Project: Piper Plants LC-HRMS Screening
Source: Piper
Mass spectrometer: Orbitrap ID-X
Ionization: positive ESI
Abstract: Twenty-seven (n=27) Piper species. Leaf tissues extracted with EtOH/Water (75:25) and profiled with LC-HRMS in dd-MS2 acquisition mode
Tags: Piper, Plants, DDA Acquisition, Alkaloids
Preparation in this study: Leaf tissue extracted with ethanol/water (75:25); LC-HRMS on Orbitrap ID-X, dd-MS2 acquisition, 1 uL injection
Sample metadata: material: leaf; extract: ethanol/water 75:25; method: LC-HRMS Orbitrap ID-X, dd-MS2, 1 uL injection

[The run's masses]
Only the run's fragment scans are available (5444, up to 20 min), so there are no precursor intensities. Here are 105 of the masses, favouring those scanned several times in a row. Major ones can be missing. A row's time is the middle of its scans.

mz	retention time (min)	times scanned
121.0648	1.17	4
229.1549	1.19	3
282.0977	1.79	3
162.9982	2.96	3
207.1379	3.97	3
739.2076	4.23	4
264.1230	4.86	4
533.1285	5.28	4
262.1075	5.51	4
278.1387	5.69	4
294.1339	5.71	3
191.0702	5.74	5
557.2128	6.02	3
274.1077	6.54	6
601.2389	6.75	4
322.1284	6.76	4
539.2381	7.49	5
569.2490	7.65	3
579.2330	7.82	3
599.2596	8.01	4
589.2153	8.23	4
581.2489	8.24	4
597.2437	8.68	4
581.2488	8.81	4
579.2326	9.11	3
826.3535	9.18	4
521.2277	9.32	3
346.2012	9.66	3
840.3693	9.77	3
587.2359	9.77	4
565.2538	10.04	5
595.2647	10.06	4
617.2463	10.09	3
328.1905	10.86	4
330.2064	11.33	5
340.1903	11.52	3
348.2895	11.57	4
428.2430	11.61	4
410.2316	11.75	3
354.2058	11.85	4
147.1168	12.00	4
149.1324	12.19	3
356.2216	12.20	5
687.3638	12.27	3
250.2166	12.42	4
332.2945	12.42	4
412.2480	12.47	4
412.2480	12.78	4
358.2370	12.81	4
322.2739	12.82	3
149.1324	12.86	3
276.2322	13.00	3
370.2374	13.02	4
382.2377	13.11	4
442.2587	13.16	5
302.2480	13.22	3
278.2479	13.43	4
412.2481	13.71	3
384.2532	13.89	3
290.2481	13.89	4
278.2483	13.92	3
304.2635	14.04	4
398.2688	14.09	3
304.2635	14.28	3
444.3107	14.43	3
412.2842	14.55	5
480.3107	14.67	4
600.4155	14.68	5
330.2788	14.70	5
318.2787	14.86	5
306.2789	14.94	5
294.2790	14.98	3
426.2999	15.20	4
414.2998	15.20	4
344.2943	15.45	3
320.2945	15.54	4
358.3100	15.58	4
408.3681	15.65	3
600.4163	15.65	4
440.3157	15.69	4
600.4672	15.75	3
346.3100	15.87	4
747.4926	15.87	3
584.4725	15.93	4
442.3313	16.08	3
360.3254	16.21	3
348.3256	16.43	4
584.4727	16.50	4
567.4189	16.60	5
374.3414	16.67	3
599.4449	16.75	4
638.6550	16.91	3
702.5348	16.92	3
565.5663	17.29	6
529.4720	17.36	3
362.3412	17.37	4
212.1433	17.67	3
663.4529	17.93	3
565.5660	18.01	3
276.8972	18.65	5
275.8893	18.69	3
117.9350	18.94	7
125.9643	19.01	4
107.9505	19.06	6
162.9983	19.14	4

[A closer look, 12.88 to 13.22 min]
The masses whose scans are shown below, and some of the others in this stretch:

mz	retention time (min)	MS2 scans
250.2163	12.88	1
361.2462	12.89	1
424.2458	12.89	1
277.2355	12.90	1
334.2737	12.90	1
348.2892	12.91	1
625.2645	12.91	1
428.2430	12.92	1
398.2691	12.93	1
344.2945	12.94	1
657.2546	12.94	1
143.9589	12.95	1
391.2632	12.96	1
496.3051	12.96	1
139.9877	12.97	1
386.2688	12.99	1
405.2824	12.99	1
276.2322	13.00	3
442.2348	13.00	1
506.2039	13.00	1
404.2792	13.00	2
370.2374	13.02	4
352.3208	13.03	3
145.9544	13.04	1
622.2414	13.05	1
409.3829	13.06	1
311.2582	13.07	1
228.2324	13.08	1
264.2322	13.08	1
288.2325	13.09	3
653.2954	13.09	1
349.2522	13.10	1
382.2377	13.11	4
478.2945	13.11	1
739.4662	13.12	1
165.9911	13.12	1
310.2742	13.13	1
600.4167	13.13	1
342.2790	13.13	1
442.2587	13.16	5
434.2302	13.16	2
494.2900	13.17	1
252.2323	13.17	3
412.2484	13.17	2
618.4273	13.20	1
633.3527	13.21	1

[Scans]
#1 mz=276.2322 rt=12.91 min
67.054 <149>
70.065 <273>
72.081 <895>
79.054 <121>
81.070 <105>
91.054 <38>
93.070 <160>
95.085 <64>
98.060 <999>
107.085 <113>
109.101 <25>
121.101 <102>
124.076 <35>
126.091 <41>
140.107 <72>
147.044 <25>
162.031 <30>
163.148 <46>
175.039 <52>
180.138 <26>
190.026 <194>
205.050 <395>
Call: Tentatively the lipid FA 14:3 amide of pyrrolidine (C18H29NO, [M+H]+).
Assigned peaks:
163.148 C12H19+
140.107 C8H14NO+
126.091 C7H12NO+
121.101 C9H13+
107.085 C8H11+
98.060 C5H8NO+
95.085 C7H11+
93.070 C7H9+
81.070 C6H9+
79.054 C6H7+
72.081 C4H10N+
70.065 C4H8N+
67.054 C5H7+

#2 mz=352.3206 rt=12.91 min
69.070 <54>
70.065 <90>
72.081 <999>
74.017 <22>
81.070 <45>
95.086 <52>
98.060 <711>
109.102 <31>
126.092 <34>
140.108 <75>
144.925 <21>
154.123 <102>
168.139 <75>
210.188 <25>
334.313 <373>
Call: Tentatively the lipid FA 18:1;O amide of pyrrolidine (C22H41NO2, [M+H]+).
Assigned peaks:
98.060 C5H8NO+
95.086 C7H11+
81.070 C6H9+
72.081 C4H10N+
70.065 C4H8N+
69.070 C5H9+

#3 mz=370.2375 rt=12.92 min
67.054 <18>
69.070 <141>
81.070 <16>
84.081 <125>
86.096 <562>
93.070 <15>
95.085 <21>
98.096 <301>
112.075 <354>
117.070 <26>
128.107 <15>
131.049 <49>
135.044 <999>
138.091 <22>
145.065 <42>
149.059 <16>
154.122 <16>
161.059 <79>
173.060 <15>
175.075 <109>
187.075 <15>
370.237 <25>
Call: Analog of Piperolein B (O=C(CCCCCCC=Cc1ccc2c(c1)OCO2)N1CCCCC1); mass difference +26.0157, +C2H2. 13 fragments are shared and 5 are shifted. Likely C23H31NO3, observed as [M+H]+. Reads as C2H2 more (two carbons and a double bond). The formula is firmer than the structure.
Assigned peaks:
370.237 C23H32NO3+ precursor
187.075 C12H11O2+
175.075 C11H11O2+
161.059 C10H9O2+
154.122 C9H16NO+
149.059 C9H9O2+
145.065 C10H9O+
138.091 C8H12NO+
135.044 C8H7O2+
131.049 C9H7O+
117.070 C9H9+
112.075 C6H10NO+
98.096 C6H12N+
95.085 C7H11+
93.070 C7H9+
86.096 C5H12N+
84.081 C5H10N+
69.070 C5H9+
67.054 C5H7+

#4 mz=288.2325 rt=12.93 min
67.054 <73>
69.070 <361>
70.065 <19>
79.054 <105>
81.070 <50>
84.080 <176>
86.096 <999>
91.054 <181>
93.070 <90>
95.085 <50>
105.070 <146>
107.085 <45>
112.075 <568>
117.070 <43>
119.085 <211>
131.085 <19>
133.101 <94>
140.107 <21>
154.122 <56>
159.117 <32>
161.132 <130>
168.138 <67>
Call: The ion is C19H30NO+.
Assigned peaks:
168.138 C10H18NO+
161.132 C12H17+
154.122 C9H16NO+
133.101 C10H13+
119.085 C9H11+
117.070 C9H9+
112.075 C6H10NO+
107.085 C8H11+
105.070 C8H9+
95.085 C7H11+
93.070 C7H9+
91.054 C7H7+
86.096 C5H12N+
84.080 C5H10N+
81.070 C6H9+
79.054 C6H7+
69.070 C5H9+
67.054 C5H7+

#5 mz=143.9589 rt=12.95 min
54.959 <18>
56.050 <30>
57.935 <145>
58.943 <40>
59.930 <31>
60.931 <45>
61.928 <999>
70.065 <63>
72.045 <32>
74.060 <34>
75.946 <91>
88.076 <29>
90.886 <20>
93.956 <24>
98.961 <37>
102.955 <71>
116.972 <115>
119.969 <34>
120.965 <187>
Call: Reads as inorganic or metal-containing ion.

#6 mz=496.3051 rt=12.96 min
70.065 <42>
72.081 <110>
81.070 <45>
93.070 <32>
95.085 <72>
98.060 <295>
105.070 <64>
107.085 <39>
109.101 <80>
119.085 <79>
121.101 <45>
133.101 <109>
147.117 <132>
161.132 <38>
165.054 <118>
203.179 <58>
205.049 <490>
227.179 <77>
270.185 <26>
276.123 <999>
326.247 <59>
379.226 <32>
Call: Ion formula probably C30H42NO5+.
Assigned peaks:
326.247 C22H32NO+
276.123 C15H18NO4+
227.179 C17H23+
205.049 C11H9O4+
203.179 C15H23+
165.054 C9H9O3+
147.117 C11H15+
133.101 C10H13+
121.101 C9H13+
119.085 C9H11+
109.101 C8H13+
105.070 C8H9+
98.060 C5H8NO+
95.085 C7H11+
81.070 C6H9+
72.081 C4H10N+
70.065 C4H8N+

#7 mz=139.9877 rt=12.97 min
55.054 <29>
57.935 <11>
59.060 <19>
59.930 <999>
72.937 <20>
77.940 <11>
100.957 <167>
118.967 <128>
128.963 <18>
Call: Reads as inorganic or metal-containing ion.

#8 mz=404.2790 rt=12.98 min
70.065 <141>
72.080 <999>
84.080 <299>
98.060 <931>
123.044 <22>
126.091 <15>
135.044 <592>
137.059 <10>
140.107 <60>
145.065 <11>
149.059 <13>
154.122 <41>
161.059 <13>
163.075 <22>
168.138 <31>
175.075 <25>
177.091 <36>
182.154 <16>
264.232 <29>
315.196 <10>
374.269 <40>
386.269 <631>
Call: Likely formula C24H37NO4 ([M+H]+, ion C24H38NO4+). Likely class: Benzodioxoles.
Assigned peaks:
386.269 C24H36NO3+
374.269 C23H36NO3+
154.122 C9H16NO+
140.107 C8H14NO+
135.044 C8H7O2+
98.060 C5H8NO+
84.080 C5H10N+
72.080 C4H10N+
70.065 C4H8N+

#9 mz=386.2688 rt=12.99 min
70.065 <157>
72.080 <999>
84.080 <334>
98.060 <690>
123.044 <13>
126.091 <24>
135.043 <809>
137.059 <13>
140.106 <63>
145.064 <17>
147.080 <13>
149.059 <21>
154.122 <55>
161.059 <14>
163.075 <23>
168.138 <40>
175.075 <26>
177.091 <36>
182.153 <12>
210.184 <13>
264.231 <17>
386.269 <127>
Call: The ion is C24H36NO3+. Likely class: Benzodioxoles.
Assigned peaks:
386.269 C24H36NO3+ precursor
168.138 C10H18NO+
154.122 C9H16NO+
140.106 C8H14NO+
135.043 C8H7O2+
98.060 C5H8NO+
84.080 C5H10N+
72.080 C4H10N+
70.065 C4H8N+

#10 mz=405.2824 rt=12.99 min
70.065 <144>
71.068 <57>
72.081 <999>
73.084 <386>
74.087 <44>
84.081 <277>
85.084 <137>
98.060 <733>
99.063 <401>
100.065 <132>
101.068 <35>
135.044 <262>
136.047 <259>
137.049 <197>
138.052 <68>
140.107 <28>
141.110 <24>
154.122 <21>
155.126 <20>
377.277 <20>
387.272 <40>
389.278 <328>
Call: Likely formula C24H37NO4 ([M+H]+, ion C24H38NO4+). The selected precursor is its M+1 isotope peak.

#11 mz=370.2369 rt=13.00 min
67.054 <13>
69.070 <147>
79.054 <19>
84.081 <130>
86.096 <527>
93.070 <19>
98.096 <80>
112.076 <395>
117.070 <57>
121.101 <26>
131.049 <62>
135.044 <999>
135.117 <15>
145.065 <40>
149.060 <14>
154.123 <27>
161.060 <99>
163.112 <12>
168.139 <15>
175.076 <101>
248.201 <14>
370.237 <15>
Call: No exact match. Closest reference: Piperolein B, O=C(CCCCCCC=Cc1ccc2c(c1)OCO2)N1CCCCC1 ([M+H]+ 344.2220), shifted by +26.0157 (+C2H2). (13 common, 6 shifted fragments) So [M+H]+ of C23H31NO3. Likely change: C2H2 more (two carbons and a double bond). The formula is firmer than the structure.
Assigned peaks:
370.237 C23H32NO3+ precursor
248.201 C16H26NO+
175.076 C11H11O2+
168.139 C10H18NO+
161.060 C10H9O2+
154.123 C9H16NO+
149.060 C9H9O2+
145.065 C10H9O+
135.044 C8H7O2+
131.049 C9H7O+
121.101 C9H13+
117.070 C9H9+
112.076 C6H10NO+
98.096 C6H12N+
93.070 C7H9+
86.096 C5H12N+
84.081 C5H10N+
79.054 C6H7+
69.070 C5H9+
67.054 C5H7+

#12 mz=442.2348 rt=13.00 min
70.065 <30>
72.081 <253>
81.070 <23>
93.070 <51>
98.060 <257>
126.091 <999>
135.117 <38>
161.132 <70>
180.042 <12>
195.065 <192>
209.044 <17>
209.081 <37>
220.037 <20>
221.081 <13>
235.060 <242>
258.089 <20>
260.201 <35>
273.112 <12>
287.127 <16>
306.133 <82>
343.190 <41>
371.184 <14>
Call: Comes out with scan 8, and the two masses fit one molecule, C24H37NO4, as [M+H]+ there and [M+K]+ here. That would make the ion C24H37KNO4+.
Assigned peaks:
343.190 C21H27O4+
235.060 C10H14KNO3+•
195.065 C10H11O4+
161.132 C12H17+
126.091 C7H12NO+
98.060 C5H8NO+
93.070 C7H9+
72.081 C4H10N+

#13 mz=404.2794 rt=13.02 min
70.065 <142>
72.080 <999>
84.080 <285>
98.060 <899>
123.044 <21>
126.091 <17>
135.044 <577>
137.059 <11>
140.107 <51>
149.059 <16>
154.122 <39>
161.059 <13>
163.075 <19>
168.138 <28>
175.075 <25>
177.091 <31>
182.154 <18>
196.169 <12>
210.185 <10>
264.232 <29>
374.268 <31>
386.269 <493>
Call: Likely formula C24H37NO4 ([M+H]+, ion C24H38NO4+). Likely class: Benzodioxoles.
Assigned peaks:
386.269 C24H36NO3+
140.107 C8H14NO+
135.044 C8H7O2+
98.060 C5H8NO+
84.080 C5H10N+
72.080 C4H10N+
70.065 C4H8N+

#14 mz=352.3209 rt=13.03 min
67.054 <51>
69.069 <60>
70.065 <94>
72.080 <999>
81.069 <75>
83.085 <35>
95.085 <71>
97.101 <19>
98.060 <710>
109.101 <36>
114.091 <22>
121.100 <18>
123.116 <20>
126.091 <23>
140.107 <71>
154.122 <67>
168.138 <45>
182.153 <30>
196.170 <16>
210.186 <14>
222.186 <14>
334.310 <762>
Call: Tentatively the lipid FA 18:1;O amide of pyrrolidine (C22H41NO2, [M+H]+).
Assigned peaks:
334.310 C22H40NO+
168.138 C10H18NO+
154.122 C9H16NO+
140.107 C8H14NO+
98.060 C5H8NO+
95.085 C7H11+
81.069 C6H9+
72.080 C4H10N+
70.065 C4H8N+
69.069 C5H9+
67.054 C5H7+

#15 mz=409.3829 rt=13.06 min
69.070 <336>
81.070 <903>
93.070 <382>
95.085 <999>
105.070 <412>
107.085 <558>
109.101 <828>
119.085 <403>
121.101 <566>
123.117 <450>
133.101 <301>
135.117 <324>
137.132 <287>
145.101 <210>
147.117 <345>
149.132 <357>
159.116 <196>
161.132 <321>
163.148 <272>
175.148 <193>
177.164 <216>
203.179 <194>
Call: The ion is C30H49+.
Assigned peaks:
203.179 C15H23+
177.164 C13H21+
175.148 C13H19+
163.148 C12H19+
161.132 C12H17+
159.116 C12H15+
149.132 C11H17+
147.117 C11H15+
145.101 C11H13+
137.132 C10H17+
135.117 C10H15+
133.101 C10H13+
123.117 C9H15+
121.101 C9H13+
119.085 C9H11+
109.101 C8H13+
107.085 C8H11+
105.070 C8H9+
95.085 C7H11+
93.070 C7H9+
81.070 C6H9+
69.070 C5H9+

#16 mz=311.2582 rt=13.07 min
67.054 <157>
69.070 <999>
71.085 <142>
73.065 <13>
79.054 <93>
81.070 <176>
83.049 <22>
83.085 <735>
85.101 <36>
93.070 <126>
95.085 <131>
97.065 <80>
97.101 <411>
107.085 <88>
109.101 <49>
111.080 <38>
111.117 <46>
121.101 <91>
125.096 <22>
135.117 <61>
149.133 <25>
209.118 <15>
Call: The ion is C19H35O3+.
Assigned peaks:
135.117 C10H15+
121.101 C9H13+
111.117 C8H15+
109.101 C8H13+
107.085 C8H11+
97.101 C7H13+
97.065 C6H9O+
95.085 C7H11+
93.070 C7H9+
83.085 C6H11+
81.070 C6H9+
79.054 C6H7+
71.085 C5H11+
69.070 C5H9+
67.054 C5H7+

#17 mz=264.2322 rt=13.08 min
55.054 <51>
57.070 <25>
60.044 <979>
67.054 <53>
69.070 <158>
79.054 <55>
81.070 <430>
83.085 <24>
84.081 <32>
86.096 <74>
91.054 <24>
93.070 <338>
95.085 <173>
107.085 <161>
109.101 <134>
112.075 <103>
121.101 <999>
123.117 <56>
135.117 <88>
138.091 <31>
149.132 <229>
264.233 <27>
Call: The ion is C17H30NO+. Likely class: Prenol lipids.
Chance of each structure for C17H29NO [M+H]+:
CC(=O)NC1(C)CCC(C(C)=CC=CC(C)C)CC1: 0.16
CC(=O)NC(C)(CCC=C(C)C)C1CC=C(C)CC1 (in silico): 0.06
CC(=O)NC12CCCC(C)(CCC3C1CC3(C)C)C2: 0.04
not listed: 0.74
Assigned peaks:
264.233 C17H30NO+ precursor
149.132 C11H17+
135.117 C10H15+
123.117 C9H15+
121.101 C9H13+
112.075 C6H10NO+
109.101 C8H13+
107.085 C8H11+
95.085 C7H11+
93.070 C7H9+
86.096 C5H12N+
81.070 C6H9+
79.054 C6H7+
69.070 C5H9+
67.054 C5H7+
60.044 C2H6NO+
55.054 C4H7+

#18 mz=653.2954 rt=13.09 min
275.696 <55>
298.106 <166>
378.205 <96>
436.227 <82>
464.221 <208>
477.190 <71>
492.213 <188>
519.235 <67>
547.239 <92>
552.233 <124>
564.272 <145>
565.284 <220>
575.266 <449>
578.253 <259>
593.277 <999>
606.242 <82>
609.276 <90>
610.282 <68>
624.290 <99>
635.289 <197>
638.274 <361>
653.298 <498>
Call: Ion formula probably C37H41N4O7+.

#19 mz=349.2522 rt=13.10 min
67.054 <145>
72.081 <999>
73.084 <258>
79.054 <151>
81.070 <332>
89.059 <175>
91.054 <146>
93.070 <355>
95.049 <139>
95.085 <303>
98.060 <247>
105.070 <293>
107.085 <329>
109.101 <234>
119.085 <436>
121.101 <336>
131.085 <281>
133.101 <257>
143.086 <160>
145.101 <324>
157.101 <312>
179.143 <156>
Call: By mass alone: 157.101 C12H13+, 145.101 C11H13+, 133.101 C10H13+, 131.085 C10H11+, 121.101 C9H13+, 119.085 C9H11+, 109.101 C8H13+, 107.085 C8H11+, 105.070 C8H9+, 98.060 C5H8NO+, 95.085 C7H11+, 95.049 C6H7O+, 93.070 C7H9+, 91.054 C7H7+, 89.059 C4H9O2+, 81.070 C6H9+, 79.054 C6H7+, 72.081 C4H10N+, 67.054 C5H7+. Often a marker: 89.059 (polyethylene glycol unit); isomers are possible.

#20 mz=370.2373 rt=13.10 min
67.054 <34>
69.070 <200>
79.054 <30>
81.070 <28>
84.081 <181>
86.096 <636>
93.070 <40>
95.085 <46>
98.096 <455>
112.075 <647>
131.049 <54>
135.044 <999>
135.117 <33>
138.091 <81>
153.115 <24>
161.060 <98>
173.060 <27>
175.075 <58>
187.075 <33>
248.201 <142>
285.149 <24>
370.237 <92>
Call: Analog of Piperolein B (O=C(CCCCCCC=Cc1ccc2c(c1)OCO2)N1CCCCC1); mass difference +26.0157, +C2H2. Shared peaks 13, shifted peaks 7. Ion C23H32NO3+, neutral C23H31NO3. Probably C2H2 more (two carbons and a double bond); the site is not known. Treat the relationship as a lead only.
Assigned peaks:
370.237 C23H32NO3+ precursor
285.149 C18H21O3+
248.201 C16H26NO+
187.075 C12H11O2+
175.075 C11H11O2+
161.060 C10H9O2+
138.091 C8H12NO+
135.044 C8H7O2+
131.049 C9H7O+
112.075 C6H10NO+
98.096 C6H12N+
95.085 C7H11+
93.070 C7H9+
86.096 C5H12N+
84.081 C5H10N+
79.054 C6H7+
69.070 C5H9+
67.054 C5H7+

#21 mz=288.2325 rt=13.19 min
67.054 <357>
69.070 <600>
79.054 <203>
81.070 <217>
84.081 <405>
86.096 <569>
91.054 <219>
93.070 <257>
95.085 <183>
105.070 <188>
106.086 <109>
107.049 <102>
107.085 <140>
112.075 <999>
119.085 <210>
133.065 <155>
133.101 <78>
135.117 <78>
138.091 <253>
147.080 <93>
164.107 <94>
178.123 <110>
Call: Tentatively the lipid FA 14:4 amide of piperidine (C19H29NO, [M+H]+).
Assigned peaks:
178.123 C11H16NO+
164.107 C10H14NO+
147.080 C10H11O+
138.091 C8H12NO+
135.117 C10H15+
133.101 C10H13+
133.065 C9H9O+
119.085 C9H11+
112.075 C6H10NO+
107.085 C8H11+
107.049 C7H7O+
105.070 C8H9+
95.085 C7H11+
93.070 C7H9+
91.054 C7H7+
86.096 C5H12N+
84.081 C5H10N+
81.070 C6H9+
79.054 C6H7+
69.070 C5H9+
67.054 C5H7+

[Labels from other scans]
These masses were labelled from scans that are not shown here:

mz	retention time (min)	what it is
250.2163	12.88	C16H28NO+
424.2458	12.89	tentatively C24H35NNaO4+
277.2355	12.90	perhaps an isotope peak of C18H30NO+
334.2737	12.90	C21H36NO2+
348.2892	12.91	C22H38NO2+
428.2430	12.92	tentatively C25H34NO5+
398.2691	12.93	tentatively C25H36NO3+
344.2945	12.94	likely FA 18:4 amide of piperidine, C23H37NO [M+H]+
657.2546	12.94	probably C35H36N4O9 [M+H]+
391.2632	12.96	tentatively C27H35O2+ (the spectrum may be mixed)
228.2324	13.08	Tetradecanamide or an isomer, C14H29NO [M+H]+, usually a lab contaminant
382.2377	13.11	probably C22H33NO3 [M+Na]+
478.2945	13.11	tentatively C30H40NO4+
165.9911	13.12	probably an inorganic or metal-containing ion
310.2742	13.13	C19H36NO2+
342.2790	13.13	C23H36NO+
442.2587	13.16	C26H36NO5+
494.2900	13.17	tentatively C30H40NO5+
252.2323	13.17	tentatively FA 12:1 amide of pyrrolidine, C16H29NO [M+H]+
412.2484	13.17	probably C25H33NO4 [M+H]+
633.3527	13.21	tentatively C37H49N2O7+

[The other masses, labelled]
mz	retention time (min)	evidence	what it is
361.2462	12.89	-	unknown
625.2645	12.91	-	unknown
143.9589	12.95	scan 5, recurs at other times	probably an inorganic or metal-containing ion (perhaps background, or a peak's tail)
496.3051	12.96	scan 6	tentatively C30H42NO5+
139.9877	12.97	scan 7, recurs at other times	probably an inorganic or metal-containing ion (perhaps background, or a peak's tail)
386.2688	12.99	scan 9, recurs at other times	C24H36NO3+ (perhaps background, or a peak's tail)
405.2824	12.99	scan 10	perhaps an isotope peak of C24H38NO4+
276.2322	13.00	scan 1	tentatively FA 14:3 amide of pyrrolidine, C18H29NO [M+H]+
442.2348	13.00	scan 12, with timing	probably [M+K]+ of the molecule that gives 404.2792 (C24H37NO4)
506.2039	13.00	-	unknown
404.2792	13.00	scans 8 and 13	probably C24H37NO4 [M+H]+
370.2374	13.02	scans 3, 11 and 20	probably C23H31NO3 [M+H]+
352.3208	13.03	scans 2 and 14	tentatively FA 18:1;O amide of pyrrolidine, C22H41NO2 [M+H]+
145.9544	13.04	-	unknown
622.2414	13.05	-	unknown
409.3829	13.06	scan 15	C30H49+
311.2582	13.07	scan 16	C19H35O3+
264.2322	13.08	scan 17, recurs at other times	C17H30NO+ (perhaps background, or a peak's tail)
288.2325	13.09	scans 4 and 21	tentatively FA 14:4 amide of piperidine, C19H29NO [M+H]+
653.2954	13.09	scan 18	tentatively C37H41N4O7+
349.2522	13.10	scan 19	unknown
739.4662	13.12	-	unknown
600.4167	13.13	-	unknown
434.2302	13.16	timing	probably [M+Na]+ of the molecule that gives 412.2484 (C25H33NO4)
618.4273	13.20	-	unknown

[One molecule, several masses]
- At 13.00 min, 2 masses probably come from one molecule, C24H37NO4: 404.2792 [M+H]+ and 442.2348 [M+K]+.
- At 13.17 min, 2 masses probably come from one molecule, C25H33NO4: 412.2484 [M+H]+ and 434.2302 [M+Na]+.